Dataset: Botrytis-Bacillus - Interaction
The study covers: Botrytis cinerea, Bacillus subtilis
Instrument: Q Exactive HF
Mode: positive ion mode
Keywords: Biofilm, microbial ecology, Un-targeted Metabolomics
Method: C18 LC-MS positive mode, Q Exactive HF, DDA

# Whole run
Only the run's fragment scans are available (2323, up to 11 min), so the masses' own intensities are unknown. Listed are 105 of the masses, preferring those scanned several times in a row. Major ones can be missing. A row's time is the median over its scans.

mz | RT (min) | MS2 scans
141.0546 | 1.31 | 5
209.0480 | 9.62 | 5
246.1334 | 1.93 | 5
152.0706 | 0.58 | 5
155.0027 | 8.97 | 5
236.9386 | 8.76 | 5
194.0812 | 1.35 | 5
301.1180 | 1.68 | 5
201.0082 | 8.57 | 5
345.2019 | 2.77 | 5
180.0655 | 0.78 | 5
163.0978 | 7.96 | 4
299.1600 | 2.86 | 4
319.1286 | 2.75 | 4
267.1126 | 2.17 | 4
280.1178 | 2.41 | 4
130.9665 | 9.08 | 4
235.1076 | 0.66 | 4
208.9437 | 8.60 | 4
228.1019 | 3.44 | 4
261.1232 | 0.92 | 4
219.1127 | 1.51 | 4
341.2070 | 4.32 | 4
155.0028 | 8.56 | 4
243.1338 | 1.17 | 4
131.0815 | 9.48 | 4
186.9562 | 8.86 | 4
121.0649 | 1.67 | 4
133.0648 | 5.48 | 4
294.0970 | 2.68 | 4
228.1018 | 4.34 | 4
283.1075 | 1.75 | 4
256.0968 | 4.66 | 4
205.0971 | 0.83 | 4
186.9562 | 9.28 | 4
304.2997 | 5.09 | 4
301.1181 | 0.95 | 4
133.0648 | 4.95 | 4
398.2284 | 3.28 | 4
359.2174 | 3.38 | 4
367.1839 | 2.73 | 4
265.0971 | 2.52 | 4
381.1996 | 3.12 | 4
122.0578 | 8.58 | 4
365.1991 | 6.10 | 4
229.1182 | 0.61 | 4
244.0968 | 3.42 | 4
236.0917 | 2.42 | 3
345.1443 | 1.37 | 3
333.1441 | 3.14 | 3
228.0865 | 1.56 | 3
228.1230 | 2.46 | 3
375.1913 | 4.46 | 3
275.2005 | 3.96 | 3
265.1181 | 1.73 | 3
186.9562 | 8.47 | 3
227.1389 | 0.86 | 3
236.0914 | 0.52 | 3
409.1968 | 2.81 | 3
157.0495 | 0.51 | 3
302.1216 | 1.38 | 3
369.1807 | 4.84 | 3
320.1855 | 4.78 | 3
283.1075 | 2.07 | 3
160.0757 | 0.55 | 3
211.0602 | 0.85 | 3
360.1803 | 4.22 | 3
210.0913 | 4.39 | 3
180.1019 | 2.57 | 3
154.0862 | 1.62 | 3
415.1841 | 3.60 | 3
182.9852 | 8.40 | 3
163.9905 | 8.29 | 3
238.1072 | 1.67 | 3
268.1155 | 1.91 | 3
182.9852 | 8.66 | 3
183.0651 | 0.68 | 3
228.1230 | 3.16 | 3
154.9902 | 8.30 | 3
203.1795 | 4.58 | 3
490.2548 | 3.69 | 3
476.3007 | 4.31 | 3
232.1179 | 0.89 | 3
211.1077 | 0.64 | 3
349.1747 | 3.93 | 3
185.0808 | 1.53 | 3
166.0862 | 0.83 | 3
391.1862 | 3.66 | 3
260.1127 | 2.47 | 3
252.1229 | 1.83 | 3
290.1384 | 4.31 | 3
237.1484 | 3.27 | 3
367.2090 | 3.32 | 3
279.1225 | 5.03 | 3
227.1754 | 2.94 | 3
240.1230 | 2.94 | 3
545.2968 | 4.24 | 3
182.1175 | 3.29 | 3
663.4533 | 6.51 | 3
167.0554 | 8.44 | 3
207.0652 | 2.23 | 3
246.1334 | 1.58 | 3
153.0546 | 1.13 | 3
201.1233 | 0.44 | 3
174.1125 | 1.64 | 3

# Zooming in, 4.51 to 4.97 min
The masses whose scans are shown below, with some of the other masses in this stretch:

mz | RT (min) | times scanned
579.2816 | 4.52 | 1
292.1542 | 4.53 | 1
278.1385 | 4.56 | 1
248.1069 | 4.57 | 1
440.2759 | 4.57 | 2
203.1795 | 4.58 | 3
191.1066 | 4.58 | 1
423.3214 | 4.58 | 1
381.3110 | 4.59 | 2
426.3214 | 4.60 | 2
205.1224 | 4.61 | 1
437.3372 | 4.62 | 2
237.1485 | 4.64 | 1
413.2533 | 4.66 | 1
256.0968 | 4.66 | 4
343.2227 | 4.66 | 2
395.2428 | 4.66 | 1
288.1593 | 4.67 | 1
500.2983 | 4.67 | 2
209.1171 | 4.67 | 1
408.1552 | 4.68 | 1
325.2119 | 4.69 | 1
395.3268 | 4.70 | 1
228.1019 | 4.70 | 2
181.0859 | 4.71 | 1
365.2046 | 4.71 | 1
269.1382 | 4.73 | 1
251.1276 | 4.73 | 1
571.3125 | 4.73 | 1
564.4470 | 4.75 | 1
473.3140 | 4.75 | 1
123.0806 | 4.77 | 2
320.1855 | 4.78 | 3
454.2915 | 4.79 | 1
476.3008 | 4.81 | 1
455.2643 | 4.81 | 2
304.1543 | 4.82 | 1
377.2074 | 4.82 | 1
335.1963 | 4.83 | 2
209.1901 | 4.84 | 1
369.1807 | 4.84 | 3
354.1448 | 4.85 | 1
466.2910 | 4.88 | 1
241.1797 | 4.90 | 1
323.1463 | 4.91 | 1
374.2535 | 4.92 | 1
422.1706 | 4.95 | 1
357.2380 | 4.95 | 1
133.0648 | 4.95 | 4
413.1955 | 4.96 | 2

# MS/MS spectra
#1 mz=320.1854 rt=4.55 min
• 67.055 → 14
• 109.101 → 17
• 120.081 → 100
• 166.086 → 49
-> Level 3: related to the [M+H]+ ion of 3-hydroxynonanoyl phenylalanine, CCCCCCC(O)CC(=O)NC(Cc1ccccc1)C(=O)O, with -H2 (-2.0157 Da). Ion C18H26NO4+, neutral C18H25NO4. Suggests two fewer hydrogens (one more ring or double bond). The link is tentative.
Annotated peaks: m/z 166.086 C9H12NO2+ (C9H14O2 lost) | m/z 120.081 C8H10N+ | m/z 109.101 C8H13+ | m/z 67.055 C5H7+

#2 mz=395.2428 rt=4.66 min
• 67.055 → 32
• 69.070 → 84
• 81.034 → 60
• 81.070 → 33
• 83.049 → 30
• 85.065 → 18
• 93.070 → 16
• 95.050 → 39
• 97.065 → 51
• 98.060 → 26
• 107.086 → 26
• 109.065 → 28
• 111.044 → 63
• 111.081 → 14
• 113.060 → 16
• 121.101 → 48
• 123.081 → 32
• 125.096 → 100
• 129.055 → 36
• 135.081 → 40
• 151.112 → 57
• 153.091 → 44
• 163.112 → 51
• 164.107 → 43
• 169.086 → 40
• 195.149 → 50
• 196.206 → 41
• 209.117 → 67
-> The ion is C22H35O6+. Confidence 0.99.
Annotated peaks: m/z 209.117 C12H17O3+ (C10H18O3 lost) | m/z 169.086 C9H13O3+ | m/z 163.112 C11H15O+ | m/z 153.091 C9H13O2+ | m/z 151.112 C10H15O+ | m/z 135.081 C9H11O+ | m/z 129.055 C6H9O3+ | m/z 125.096 C8H13O+ | m/z 123.081 C8H11O+ | m/z 121.101 C9H13+ | m/z 113.060 C6H9O2+ | m/z 111.081 C7H11O+ | m/z 111.044 C6H7O2+ | m/z 109.065 C7H9O+ | m/z 107.086 C8H11+ | m/z 97.065 C6H9O+ | m/z 95.050 C6H7O+ | m/z 93.070 C7H9+ | m/z 85.065 C5H9O+ | m/z 83.049 C5H7O+ | m/z 81.070 C6H9+ | m/z 81.034 C5H5O+ | m/z 69.070 C5H9+ | m/z 67.055 C5H7+

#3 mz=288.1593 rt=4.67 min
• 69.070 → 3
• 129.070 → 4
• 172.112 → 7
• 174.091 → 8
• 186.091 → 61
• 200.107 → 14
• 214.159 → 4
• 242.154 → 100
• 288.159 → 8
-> C17H22NO3+; most likely C17H21NO3 as [M+H]+. No structure assigned. Confidence 0.96.
Annotated peaks: m/z 288.159 precursor | m/z 242.154 C16H20NO+ (CH2O2 lost) | m/z 214.159 C15H20N+ (C2H2O3 lost) | m/z 200.107 C13H14NO+ (C4H8O2 lost) | m/z 186.091 C12H12NO+ (C5H10O2 lost) | m/z 174.091 C11H12NO+ (C6H10O2 lost) | m/z 172.112 C12H14N+ (C5H8O3 lost)

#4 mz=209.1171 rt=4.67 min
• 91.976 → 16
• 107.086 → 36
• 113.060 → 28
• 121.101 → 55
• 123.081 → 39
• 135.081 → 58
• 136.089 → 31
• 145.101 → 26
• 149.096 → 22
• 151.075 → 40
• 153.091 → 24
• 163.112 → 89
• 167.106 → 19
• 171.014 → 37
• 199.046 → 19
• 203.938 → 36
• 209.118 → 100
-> The ion is C12H17O3+. May be an in-source fragment. Confidence 1.00.
Annotated peaks: m/z 209.118 precursor | m/z 167.106 C10H15O2+ (C2H2O lost) | m/z 163.112 C11H15O+ (CH2O2 lost) | m/z 153.091 C9H13O2+ (C3H4O lost) | m/z 149.096 C10H13O+ (C2H4O2 lost) | m/z 145.101 C11H13+ (CH2O2 + H2O lost) | m/z 136.089 C9H12O+• | m/z 135.081 C9H11O+ (C3H6O2 lost) | m/z 123.081 C8H11O+ (C4H6O2 lost) | m/z 121.101 C9H13+ (C3H4O3 lost) | m/z 113.060 C6H9O2+ (C6H8O lost) | m/z 107.086 C8H11+ (C4H6O3 lost)

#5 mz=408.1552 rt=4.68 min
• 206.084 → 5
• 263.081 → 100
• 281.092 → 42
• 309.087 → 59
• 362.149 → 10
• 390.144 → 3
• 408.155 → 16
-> C22H22N3O5+; most likely C22H21N3O5 as [M+H]+. No structure assigned. Confidence 0.96.
Possible structures for C22H21N3O5 [M+H]+ (probability): CC(C)C(NC(=O)c1cc2c([nH]c3ccccc32)c(-c2ccc(CO)o2)n1)C(=O)O (in silico) 23% | something else 77%
Annotated peaks: m/z 408.155 precursor | m/z 309.087 C17H13N2O4+ (C5H9NO lost) | m/z 281.092 C16H13N2O3+ (C6H9NO2 lost) | m/z 263.081 C16H11N2O2+ (C6H11NO3 lost)

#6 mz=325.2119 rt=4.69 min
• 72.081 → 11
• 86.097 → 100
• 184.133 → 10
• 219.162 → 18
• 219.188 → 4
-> The ion is C17H29N2O4+. Another ion of the same compound would help confirm this. Confidence 0.91.
Annotated peaks: m/z 219.162 C14H21NO+• | m/z 184.133 C10H18NO2+ (C7H11NO2 lost) | m/z 86.097 C5H12N+ | m/z 72.081 C4H10N+

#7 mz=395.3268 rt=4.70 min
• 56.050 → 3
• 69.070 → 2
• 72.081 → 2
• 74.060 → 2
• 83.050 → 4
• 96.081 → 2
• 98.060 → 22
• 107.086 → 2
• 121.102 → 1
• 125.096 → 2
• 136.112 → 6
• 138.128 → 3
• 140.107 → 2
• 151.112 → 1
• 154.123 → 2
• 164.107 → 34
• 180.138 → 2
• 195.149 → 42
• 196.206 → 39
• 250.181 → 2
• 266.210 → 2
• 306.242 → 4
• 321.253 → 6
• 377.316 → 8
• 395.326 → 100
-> The ion is C23H43N2O3+. Confidence 0.98.
Possible structures for C23H42N2O3 [M+H]+ (probability): CN1C(=O)C2(CC(C)(C)N(O)C(C)(C)C2)OC12CCCCCCCCCCC2 (in silico) 12% | something else 88%
Annotated peaks: m/z 395.326 precursor | m/z 377.316 C23H41N2O2+ (H2O lost) | m/z 250.181 C15H24NO2+ (C8H19NO lost) | m/z 196.206 C13H26N+ (C10H17NO3 lost) | m/z 195.149 C11H19N2O+ | m/z 180.138 C11H18NO+ | m/z 164.107 C10H14NO+ | m/z 140.107 C8H14NO+ | m/z 138.128 C9H16N+ | m/z 136.112 C9H14N+ | m/z 98.060 C5H8NO+ | m/z 96.081 C6H10N+ | m/z 83.050 C5H7O+ | m/z 74.060 C3H8NO+ | m/z 72.081 C4H10N+ | m/z 56.050 C3H6N+

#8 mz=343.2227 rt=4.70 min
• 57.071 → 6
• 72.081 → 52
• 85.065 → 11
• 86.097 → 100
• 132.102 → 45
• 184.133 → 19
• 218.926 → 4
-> C17H31N2O5+; most likely C17H30N2O5 as [M+H]+. No structure assigned. Confidence 0.96.
Annotated peaks: m/z 184.133 C10H18NO2+ (C7H13NO3 lost) | m/z 132.102 C6H14NO2+ | m/z 86.097 C5H12N+ | m/z 85.065 C5H9O+ | m/z 72.081 C4H10N+ | m/z 57.071 C4H9+

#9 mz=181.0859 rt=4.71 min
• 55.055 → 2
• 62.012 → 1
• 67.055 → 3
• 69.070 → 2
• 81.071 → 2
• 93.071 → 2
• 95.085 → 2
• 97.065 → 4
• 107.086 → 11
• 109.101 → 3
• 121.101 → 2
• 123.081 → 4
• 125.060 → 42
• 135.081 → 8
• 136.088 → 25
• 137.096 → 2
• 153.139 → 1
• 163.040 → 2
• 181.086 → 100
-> The ion is C10H13O3+. Confidence 1.00.
Annotated peaks: m/z 181.086 precursor | m/z 137.096 C9H13O+ (CO2 lost) | m/z 136.088 C9H12O+• | m/z 135.081 C9H11O+ (CH2O2 lost) | m/z 125.060 C7H9O2+ (C3H4O lost) | m/z 123.081 C8H11O+ (C2H2O2 lost) | m/z 109.101 C8H13+ (C2O3 lost) | m/z 107.086 C8H11+ (C2H2O3 lost) | m/z 97.065 C6H9O+ (C4H4O2 lost) | m/z 93.071 C7H9+ (C3H4O3 lost) | m/z 81.071 C6H9+ (C4H4O3 lost) | m/z 69.070 C5H9+ (C5H4O3 lost) | m/z 67.055 C5H7+ (C5H6O3 lost)

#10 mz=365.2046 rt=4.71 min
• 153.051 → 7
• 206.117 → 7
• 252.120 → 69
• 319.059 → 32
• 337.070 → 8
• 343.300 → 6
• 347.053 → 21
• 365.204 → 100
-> Comes out with scan 8, and together they fit one molecule, C17H30N2O5, as [M+H]+ there and [M+Na]+ here. So this ion is probably C17H30N2NaO5+.
Annotated peaks: m/z 365.204 precursor | m/z 252.120 C11H19NNaO4+ (C6H11NO lost) | m/z 206.117 C12H16NO2+ | m/z 153.051 C3H9N2O5+

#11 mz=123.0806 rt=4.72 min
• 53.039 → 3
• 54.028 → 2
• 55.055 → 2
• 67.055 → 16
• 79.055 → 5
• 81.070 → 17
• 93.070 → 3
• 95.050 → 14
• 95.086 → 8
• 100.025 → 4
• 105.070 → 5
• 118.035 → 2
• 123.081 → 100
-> C8H11O+; most likely C8H10O as [M+H]+. No structure assigned. Confidence 0.90.
Possible structures for C8H10O [M+H]+ (probability): 4-Ethylphenol, CCc1ccc(O)cc1 14% | 2-Ethylphenol, CCc1ccccc1O 5% | 3-Ethylphenol, CCc1cccc(O)c1 5% | something else 76%
Annotated peaks: m/z 123.081 precursor | m/z 105.070 C8H9+ (H2O lost) | m/z 95.086 C7H11+ (CO lost) | m/z 95.050 C6H7O+ (C2H4 lost) | m/z 93.070 C7H9+ (CH2O lost) | m/z 81.070 C6H9+ (C2H2O lost) | m/z 79.055 C6H7+ (C2H4O lost) | m/z 67.055 C5H7+ (C3H4O lost) | m/z 55.055 C4H7+ (C4H4O lost) | m/z 53.039 C4H5+ (C4H6O lost)

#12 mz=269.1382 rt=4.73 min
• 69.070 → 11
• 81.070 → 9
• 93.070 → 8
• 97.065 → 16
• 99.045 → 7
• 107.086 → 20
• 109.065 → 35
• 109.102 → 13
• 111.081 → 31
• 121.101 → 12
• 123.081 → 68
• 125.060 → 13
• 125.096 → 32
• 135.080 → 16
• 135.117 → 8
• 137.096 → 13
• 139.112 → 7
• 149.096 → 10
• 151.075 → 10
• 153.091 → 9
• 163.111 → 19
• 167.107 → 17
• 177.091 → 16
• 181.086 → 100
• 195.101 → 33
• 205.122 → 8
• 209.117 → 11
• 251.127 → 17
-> C14H21O5+; most likely C14H20O5 as [M+H]+. No structure assigned. Confidence 0.87.
Annotated peaks: m/z 209.117 C12H17O3+ (C2H4O2 lost) | m/z 205.122 C13H17O2+ (CH2O2 + H2O lost) | m/z 195.101 C11H15O3+ (C3H6O2 lost) | m/z 181.086 C10H13O3+ (C4H8O2 lost) | m/z 177.091 C11H13O2+ (C3H8O3 lost) | m/z 167.107 C10H15O2+ (C4H6O3 lost) | m/z 163.111 C11H15O+ (C3H6O4 lost) | m/z 153.091 C9H13O2+ (C5H8O3 lost) | m/z 151.075 C9H11O2+ (C5H10O3 lost) | m/z 149.096 C10H13O+ (C4H8O4 lost) | m/z 139.112 C9H15O+ (C5H6O4 lost) | m/z 137.096 C9H13O+ (C5H8O4 lost) | m/z 135.117 C10H15+ (C4H6O5 lost) | m/z 135.080 C9H11O+ (C5H10O4 lost) | m/z 125.096 C8H13O+ (C6H8O4 lost) | m/z 125.060 C7H9O2+ (C7H12O3 lost) | m/z 123.081 C8H11O+ (C6H10O4 lost) | m/z 121.101 C9H13+ (C5H8O5 lost) | m/z 111.081 C7H11O+ (C7H10O4 lost) | m/z 109.102 C8H13+ (C6H8O5 lost) | m/z 109.065 C7H9O+ (C7H12O4 lost) | m/z 107.086 C8H11+ (C6H10O5 lost) | m/z 99.045 C5H7O2+ (C9H14O3 lost) | m/z 97.065 C6H9O+ (C8H12O4 lost) | m/z 93.070 C7H9+ (C7H12O5 lost) | m/z 81.070 C6H9+ (C8H12O5 lost) | m/z 69.070 C5H9+

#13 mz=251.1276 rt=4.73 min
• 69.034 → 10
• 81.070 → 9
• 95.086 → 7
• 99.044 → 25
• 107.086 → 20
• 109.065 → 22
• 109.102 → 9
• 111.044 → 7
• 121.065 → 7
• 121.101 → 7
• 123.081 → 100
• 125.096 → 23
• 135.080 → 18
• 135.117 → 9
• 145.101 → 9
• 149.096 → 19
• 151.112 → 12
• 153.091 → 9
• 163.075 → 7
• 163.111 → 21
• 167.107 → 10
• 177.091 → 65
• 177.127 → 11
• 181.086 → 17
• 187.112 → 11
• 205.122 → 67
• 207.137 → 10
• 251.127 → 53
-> Appears at about the same time as scan 12, and together they fit one molecule, C14H20O5, as [M+H]+ there and [M+H-H2O]+ here. The ion is then C14H19O4+.
Annotated peaks: m/z 251.127 precursor | m/z 205.122 C13H17O2+ (CH2O2 lost) | m/z 187.112 C13H15O+ (CH2O2 + H2O lost) | m/z 177.127 C12H17O+ (C2H2O3 lost) | m/z 177.091 C11H13O2+ (C3H6O2 lost) | m/z 167.107 C10H15O2+ (C4H4O2 lost) | m/z 163.111 C11H15O+ (C3H4O3 lost) | m/z 163.075 C10H11O2+ (C4H8O2 lost) | m/z 153.091 C9H13O2+ (C5H6O2 lost) | m/z 151.112 C10H15O+ (C4H4O3 lost) | m/z 149.096 C10H13O+ (C4H6O3 lost) | m/z 145.101 C11H13+ (C3H6O4 lost) | m/z 135.117 C10H15+ (C4H4O4 lost) | m/z 135.080 C9H11O+ (C5H8O3 lost) | m/z 123.081 C8H11O+ (C6H8O3 lost) | m/z 121.101 C9H13+ (C5H6O4 lost) | m/z 121.065 C8H9O+ (C6H10O3 lost) | m/z 111.044 C6H7O2+ (C8H12O2 lost) | m/z 109.102 C8H13+ (C6H6O4 lost) | m/z 109.065 C7H9O+ (C7H10O3 lost) | m/z 107.086 C8H11+ (C6H8O4 lost) | m/z 99.044 C5H7O2+ (C9H12O2 lost) | m/z 95.086 C7H11+ (C7H8O4 lost) | m/z 81.070 C6H9+ (C8H10O4 lost) | m/z 69.034 C4H5O+ (C10H14O3 lost)

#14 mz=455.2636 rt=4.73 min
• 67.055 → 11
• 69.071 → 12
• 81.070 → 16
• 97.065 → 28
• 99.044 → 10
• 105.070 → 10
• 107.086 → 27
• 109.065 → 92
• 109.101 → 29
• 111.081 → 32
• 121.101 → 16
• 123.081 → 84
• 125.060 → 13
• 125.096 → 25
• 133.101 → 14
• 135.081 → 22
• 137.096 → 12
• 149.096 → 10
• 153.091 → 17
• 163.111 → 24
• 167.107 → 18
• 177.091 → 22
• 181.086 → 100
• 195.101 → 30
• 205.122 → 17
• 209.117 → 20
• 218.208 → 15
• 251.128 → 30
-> The ion is C24H39O8+. Confidence 0.98.
Annotated peaks: m/z 251.128 C14H19O4+ | m/z 209.117 C12H17O3+ | m/z 205.122 C13H17O2+ | m/z 195.101 C11H15O3+ | m/z 181.086 C10H13O3+ | m/z 177.091 C11H13O2+ | m/z 167.107 C10H15O2+ | m/z 163.111 C11H15O+ | m/z 153.091 C9H13O2+ | m/z 149.096 C10H13O+ | m/z 137.096 C9H13O+ | m/z 135.081 C9H11O+ | m/z 133.101 C10H13+ | m/z 125.096 C8H13O+ | m/z 125.060 C7H9O2+ | m/z 123.081 C8H11O+ | m/z 121.101 C9H13+ | m/z 111.081 C7H11O+ | m/z 109.101 C8H13+ | m/z 109.065 C7H9O+ | m/z 107.086 C8H11+ | m/z 105.070 C8H9+ | m/z 99.044 C5H7O2+ | m/z 97.065 C6H9O+ | m/z 81.070 C6H9+ | m/z 69.071 C5H9+ | m/z 67.055 C5H7+

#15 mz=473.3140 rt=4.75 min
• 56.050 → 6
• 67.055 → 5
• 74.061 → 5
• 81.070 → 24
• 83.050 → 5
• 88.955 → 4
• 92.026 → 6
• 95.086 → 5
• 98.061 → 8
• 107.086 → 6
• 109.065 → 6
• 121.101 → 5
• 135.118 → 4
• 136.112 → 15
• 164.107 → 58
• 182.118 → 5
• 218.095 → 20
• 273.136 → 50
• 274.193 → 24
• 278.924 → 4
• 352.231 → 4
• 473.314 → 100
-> Small ions: 164.107 C10H14NO+, 136.112 C9H14N+, 121.101 C9H13+, 109.065 C7H9O+, 107.086 C8H11+, 98.061 C5H8NO+, 95.086 C7H11+, 83.050 C5H7O+, 81.070 C6H9+, 74.061 C3H8NO+. No formula scored well. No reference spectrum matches.

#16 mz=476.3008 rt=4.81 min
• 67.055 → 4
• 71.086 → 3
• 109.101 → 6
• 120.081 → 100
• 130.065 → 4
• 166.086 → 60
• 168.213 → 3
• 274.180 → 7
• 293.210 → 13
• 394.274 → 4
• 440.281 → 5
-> C27H42NO6+; most likely C27H41NO6 as [M+H]+. No structure assigned. Confidence 0.94.
Annotated peaks: m/z 440.281 C27H38NO4+ (2 H2O lost) | m/z 394.274 C26H36NO2+ | m/z 274.180 C17H24NO2+ | m/z 166.086 C9H12NO2+ | m/z 130.065 C9H8N+ | m/z 120.081 C8H10N+ | m/z 109.101 C8H13+

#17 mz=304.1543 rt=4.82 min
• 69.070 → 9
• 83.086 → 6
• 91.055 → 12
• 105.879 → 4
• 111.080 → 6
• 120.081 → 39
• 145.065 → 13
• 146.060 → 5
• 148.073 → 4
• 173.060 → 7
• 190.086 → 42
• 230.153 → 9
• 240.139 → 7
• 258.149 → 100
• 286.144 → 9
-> C17H22NO4+; most likely C17H21NO4 as [M+H]+. No structure assigned. Confidence 0.87.
Possible structures for C17H21NO4 [M+H]+ (probability): 2-(3-benzyl-2,5-dioxopyrrolidin-1-yl)hexanoic acid, CCCCC(C(=O)O)N1C(=O)CC(Cc2ccccc2)C1=O 18% | CCCCC(C(=O)O)N1C(=O)C2C3C=CC(C4CC34)C2C1=O 7% | CCC(C)C(C(=O)O)N1C(=O)CC(Cc2ccccc2)C1=O (in silico) 5% | something else 70%
Annotated peaks: m/z 286.144 C17H20NO3+ (H2O lost) | m/z 258.149 C16H20NO2+ (CH2O2 lost) | m/z 240.139 C16H18NO+ (CH2O2 + H2O lost) | m/z 190.086 C11H12NO2+ (C6H10O2 lost) | m/z 173.060 C11H9O2+ (C6H13NO2 lost) | m/z 146.060 C9H8NO+ (C8H14O3 lost) | m/z 145.065 C10H9O+ (C7H13NO3 lost) | m/z 120.081 C8H10N+ (C9H12O4 lost) | m/z 111.080 C7H11O+ (C10H11NO3 lost) | m/z 91.055 C7H7+ | m/z 83.086 C6H11+ | m/z 69.070 C5H9+

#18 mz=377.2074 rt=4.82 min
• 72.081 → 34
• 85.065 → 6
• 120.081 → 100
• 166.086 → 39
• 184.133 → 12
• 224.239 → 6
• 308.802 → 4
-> C20H29N2O5+; most likely C20H28N2O5 as [M+H]+. No structure assigned. Confidence 1.00. Likely class: Carboxylic acids and derivatives.
Annotated peaks: m/z 184.133 C10H18NO2+ (C10H11NO3 lost) | m/z 166.086 C9H12NO2+ | m/z 120.081 C8H10N+ | m/z 85.065 C5H9O+ | m/z 72.081 C4H10N+

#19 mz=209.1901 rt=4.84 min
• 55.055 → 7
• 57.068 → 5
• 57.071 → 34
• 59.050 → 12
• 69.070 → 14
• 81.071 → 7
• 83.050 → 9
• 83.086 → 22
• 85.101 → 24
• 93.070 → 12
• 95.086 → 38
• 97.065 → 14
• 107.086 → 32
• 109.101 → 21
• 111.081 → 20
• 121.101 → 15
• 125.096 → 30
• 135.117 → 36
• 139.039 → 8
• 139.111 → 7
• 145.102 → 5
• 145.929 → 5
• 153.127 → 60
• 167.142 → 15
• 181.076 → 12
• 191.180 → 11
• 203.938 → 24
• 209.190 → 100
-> The ion is C14H25O+. Confidence 1.00.
Annotated peaks: m/z 209.190 precursor | m/z 191.180 C14H23+ (H2O lost) | m/z 167.142 C11H19O+ (C3H6 lost) | m/z 153.127 C10H17O+ (C4H8 lost) | m/z 135.117 C10H15+ (C4H10O lost) | m/z 125.096 C8H13O+ (C6H12 lost) | m/z 121.101 C9H13+ (C5H12O lost) | m/z 111.081 C7H11O+ (C7H14 lost) | m/z 109.101 C8H13+ (C6H12O lost) | m/z 107.086 C8H11+ (C6H14O lost) | m/z 97.065 C6H9O+ (C8H16 lost) | m/z 95.086 C7H11+ (C7H14O lost) | m/z 93.070 C7H9+ (C7H16O lost) | m/z 85.101 C6H13+ (C8H12O lost) | m/z 83.086 C6H11+ (C8H14O lost) | m/z 83.050 C5H7O+ (C9H18 lost) | m/z 81.071 C6H9+ (C8H16O lost) | m/z 69.070 C5H9+ (C9H16O lost) | m/z 59.050 C3H7O+ (C11H18 lost) | m/z 57.071 C4H9+ (C10H16O lost) | m/z 55.055 C4H7+ (C10H18O lost)

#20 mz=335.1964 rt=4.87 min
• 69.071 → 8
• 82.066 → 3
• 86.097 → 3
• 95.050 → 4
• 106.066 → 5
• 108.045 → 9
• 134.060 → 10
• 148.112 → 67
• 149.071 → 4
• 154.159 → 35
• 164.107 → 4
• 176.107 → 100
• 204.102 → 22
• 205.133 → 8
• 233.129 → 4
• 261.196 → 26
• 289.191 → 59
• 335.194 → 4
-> C18H27N2O4+; most likely C18H26N2O4 as [M+H]+. No structure assigned. Confidence 0.86. Likely class: Carboxylic acids and derivatives.
Annotated peaks: m/z 335.194 precursor | m/z 289.191 C17H25N2O2+ (CH2O2 lost) | m/z 261.196 C16H25N2O+ (C2H2O3 lost) | m/z 205.133 C12H17N2O+ (C6H10O3 lost) | m/z 204.102 C12H14NO2+ (C6H13NO2 lost) | m/z 176.107 C11H14NO+ (C7H13NO3 lost) | m/z 154.159 C10H20N+ (C8H7NO4 lost) | m/z 148.112 C10H14N+ (C8H13NO4 lost) | m/z 134.060 C8H8NO+ | m/z 108.045 C6H6NO+ | m/z 106.066 C7H8N+ | m/z 95.050 C6H7O+ | m/z 69.071 C5H9+

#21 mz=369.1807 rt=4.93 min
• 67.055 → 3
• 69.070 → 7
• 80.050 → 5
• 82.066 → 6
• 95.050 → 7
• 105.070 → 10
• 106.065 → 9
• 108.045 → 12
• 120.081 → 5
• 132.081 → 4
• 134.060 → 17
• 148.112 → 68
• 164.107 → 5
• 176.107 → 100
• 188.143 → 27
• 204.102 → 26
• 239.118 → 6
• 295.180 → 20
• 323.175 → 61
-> C21H25N2O4+; most likely C21H24N2O4 as [M+H]+. No structure assigned. Confidence 0.80.
Annotated peaks: m/z 323.175 C20H23N2O2+ (CH2O2 lost) | m/z 295.180 C19H23N2O+ (C2H2O3 lost) | m/z 239.118 C15H15N2O+ (C6H10O3 lost) | m/z 204.102 C12H14NO2+ (C9H11NO2 lost) | m/z 188.143 C13H18N+ (C8H7NO4 lost) | m/z 176.107 C11H14NO+ (C10H11NO3 lost) | m/z 164.107 C10H14NO+ | m/z 148.112 C10H14N+ | m/z 134.060 C8H8NO+ | m/z 132.081 C9H10N+ | m/z 120.081 C8H10N+ | m/z 108.045 C6H6NO+ | m/z 106.065 C7H8N+ | m/z 105.070 C8H9+ | m/z 95.050 C6H7O+ | m/z 82.066 C5H8N+ | m/z 80.050 C5H6N+ | m/z 69.070 C5H9+

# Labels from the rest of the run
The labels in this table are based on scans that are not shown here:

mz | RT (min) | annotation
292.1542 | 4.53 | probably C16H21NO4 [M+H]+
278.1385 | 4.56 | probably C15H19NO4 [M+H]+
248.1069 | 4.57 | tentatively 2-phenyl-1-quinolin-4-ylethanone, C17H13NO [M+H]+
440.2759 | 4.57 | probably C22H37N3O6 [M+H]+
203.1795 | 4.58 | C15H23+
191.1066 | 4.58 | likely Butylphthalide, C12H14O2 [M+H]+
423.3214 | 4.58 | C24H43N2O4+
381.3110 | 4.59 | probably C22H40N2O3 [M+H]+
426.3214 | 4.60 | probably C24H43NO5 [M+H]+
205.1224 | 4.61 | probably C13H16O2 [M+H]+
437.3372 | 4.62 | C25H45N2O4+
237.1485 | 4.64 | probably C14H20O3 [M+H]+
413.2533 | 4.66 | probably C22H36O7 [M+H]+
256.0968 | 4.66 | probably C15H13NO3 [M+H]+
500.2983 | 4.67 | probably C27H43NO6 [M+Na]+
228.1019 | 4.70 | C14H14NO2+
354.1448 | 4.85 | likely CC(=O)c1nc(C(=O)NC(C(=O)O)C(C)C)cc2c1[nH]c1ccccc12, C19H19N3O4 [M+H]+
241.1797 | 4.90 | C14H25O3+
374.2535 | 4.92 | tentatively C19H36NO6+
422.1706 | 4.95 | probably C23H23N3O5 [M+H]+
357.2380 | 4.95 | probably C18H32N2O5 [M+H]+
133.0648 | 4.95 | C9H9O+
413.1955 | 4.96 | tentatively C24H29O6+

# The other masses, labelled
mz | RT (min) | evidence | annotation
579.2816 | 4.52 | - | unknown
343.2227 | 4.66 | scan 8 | probably C17H30N2O5 [M+H]+
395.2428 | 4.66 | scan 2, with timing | probably [M+H-H2O]+ of the molecule that gives 413.2533 (C22H36O7)
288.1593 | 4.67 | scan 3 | probably C17H21NO3 [M+H]+
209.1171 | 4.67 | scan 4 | C12H17O3+
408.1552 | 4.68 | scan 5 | probably C22H21N3O5 [M+H]+
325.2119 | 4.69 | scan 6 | probably C17H29N2O4+
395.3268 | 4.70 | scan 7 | C23H43N2O3+
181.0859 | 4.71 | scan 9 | C10H13O3+
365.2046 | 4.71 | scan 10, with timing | probably [M+Na]+ of the molecule that gives 343.2227 (C17H30N2O5)
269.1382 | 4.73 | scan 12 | probably C14H20O5 [M+H]+
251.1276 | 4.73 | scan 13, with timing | probably [M+H-H2O]+ of the molecule that gives 269.1382 (C14H20O5)
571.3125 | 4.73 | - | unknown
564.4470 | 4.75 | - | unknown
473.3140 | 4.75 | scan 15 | unknown
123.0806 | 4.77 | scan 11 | probably C8H10O [M+H]+
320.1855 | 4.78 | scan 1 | probably C18H25NO4 [M+H]+
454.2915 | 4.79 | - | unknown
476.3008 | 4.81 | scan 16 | probably C27H41NO6 [M+H]+
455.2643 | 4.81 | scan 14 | C24H39O8+
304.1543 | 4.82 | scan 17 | probably C17H21NO4 [M+H]+
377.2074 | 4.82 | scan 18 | probably C20H28N2O5 [M+H]+
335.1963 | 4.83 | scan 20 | probably C18H26N2O4 [M+H]+
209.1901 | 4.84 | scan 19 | C14H25O+
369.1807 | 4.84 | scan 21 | probably C21H24N2O4 [M+H]+
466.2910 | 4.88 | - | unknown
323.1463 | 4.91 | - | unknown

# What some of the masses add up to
- At 4.66 min, 2 masses probably come from one molecule, C22H36O7: 413.2533 [M+H]+ and 395.2428 [M+H-H2O]+.
- At 4.66 min, 2 masses probably come from one molecule, C17H30N2O5: 343.2227 [M+H]+ and 365.2046 [M+Na]+.
- At 4.73 min, 2 masses probably come from one molecule, C14H20O5: 269.1382 [M+H]+ and 251.1276 [M+H-H2O]+.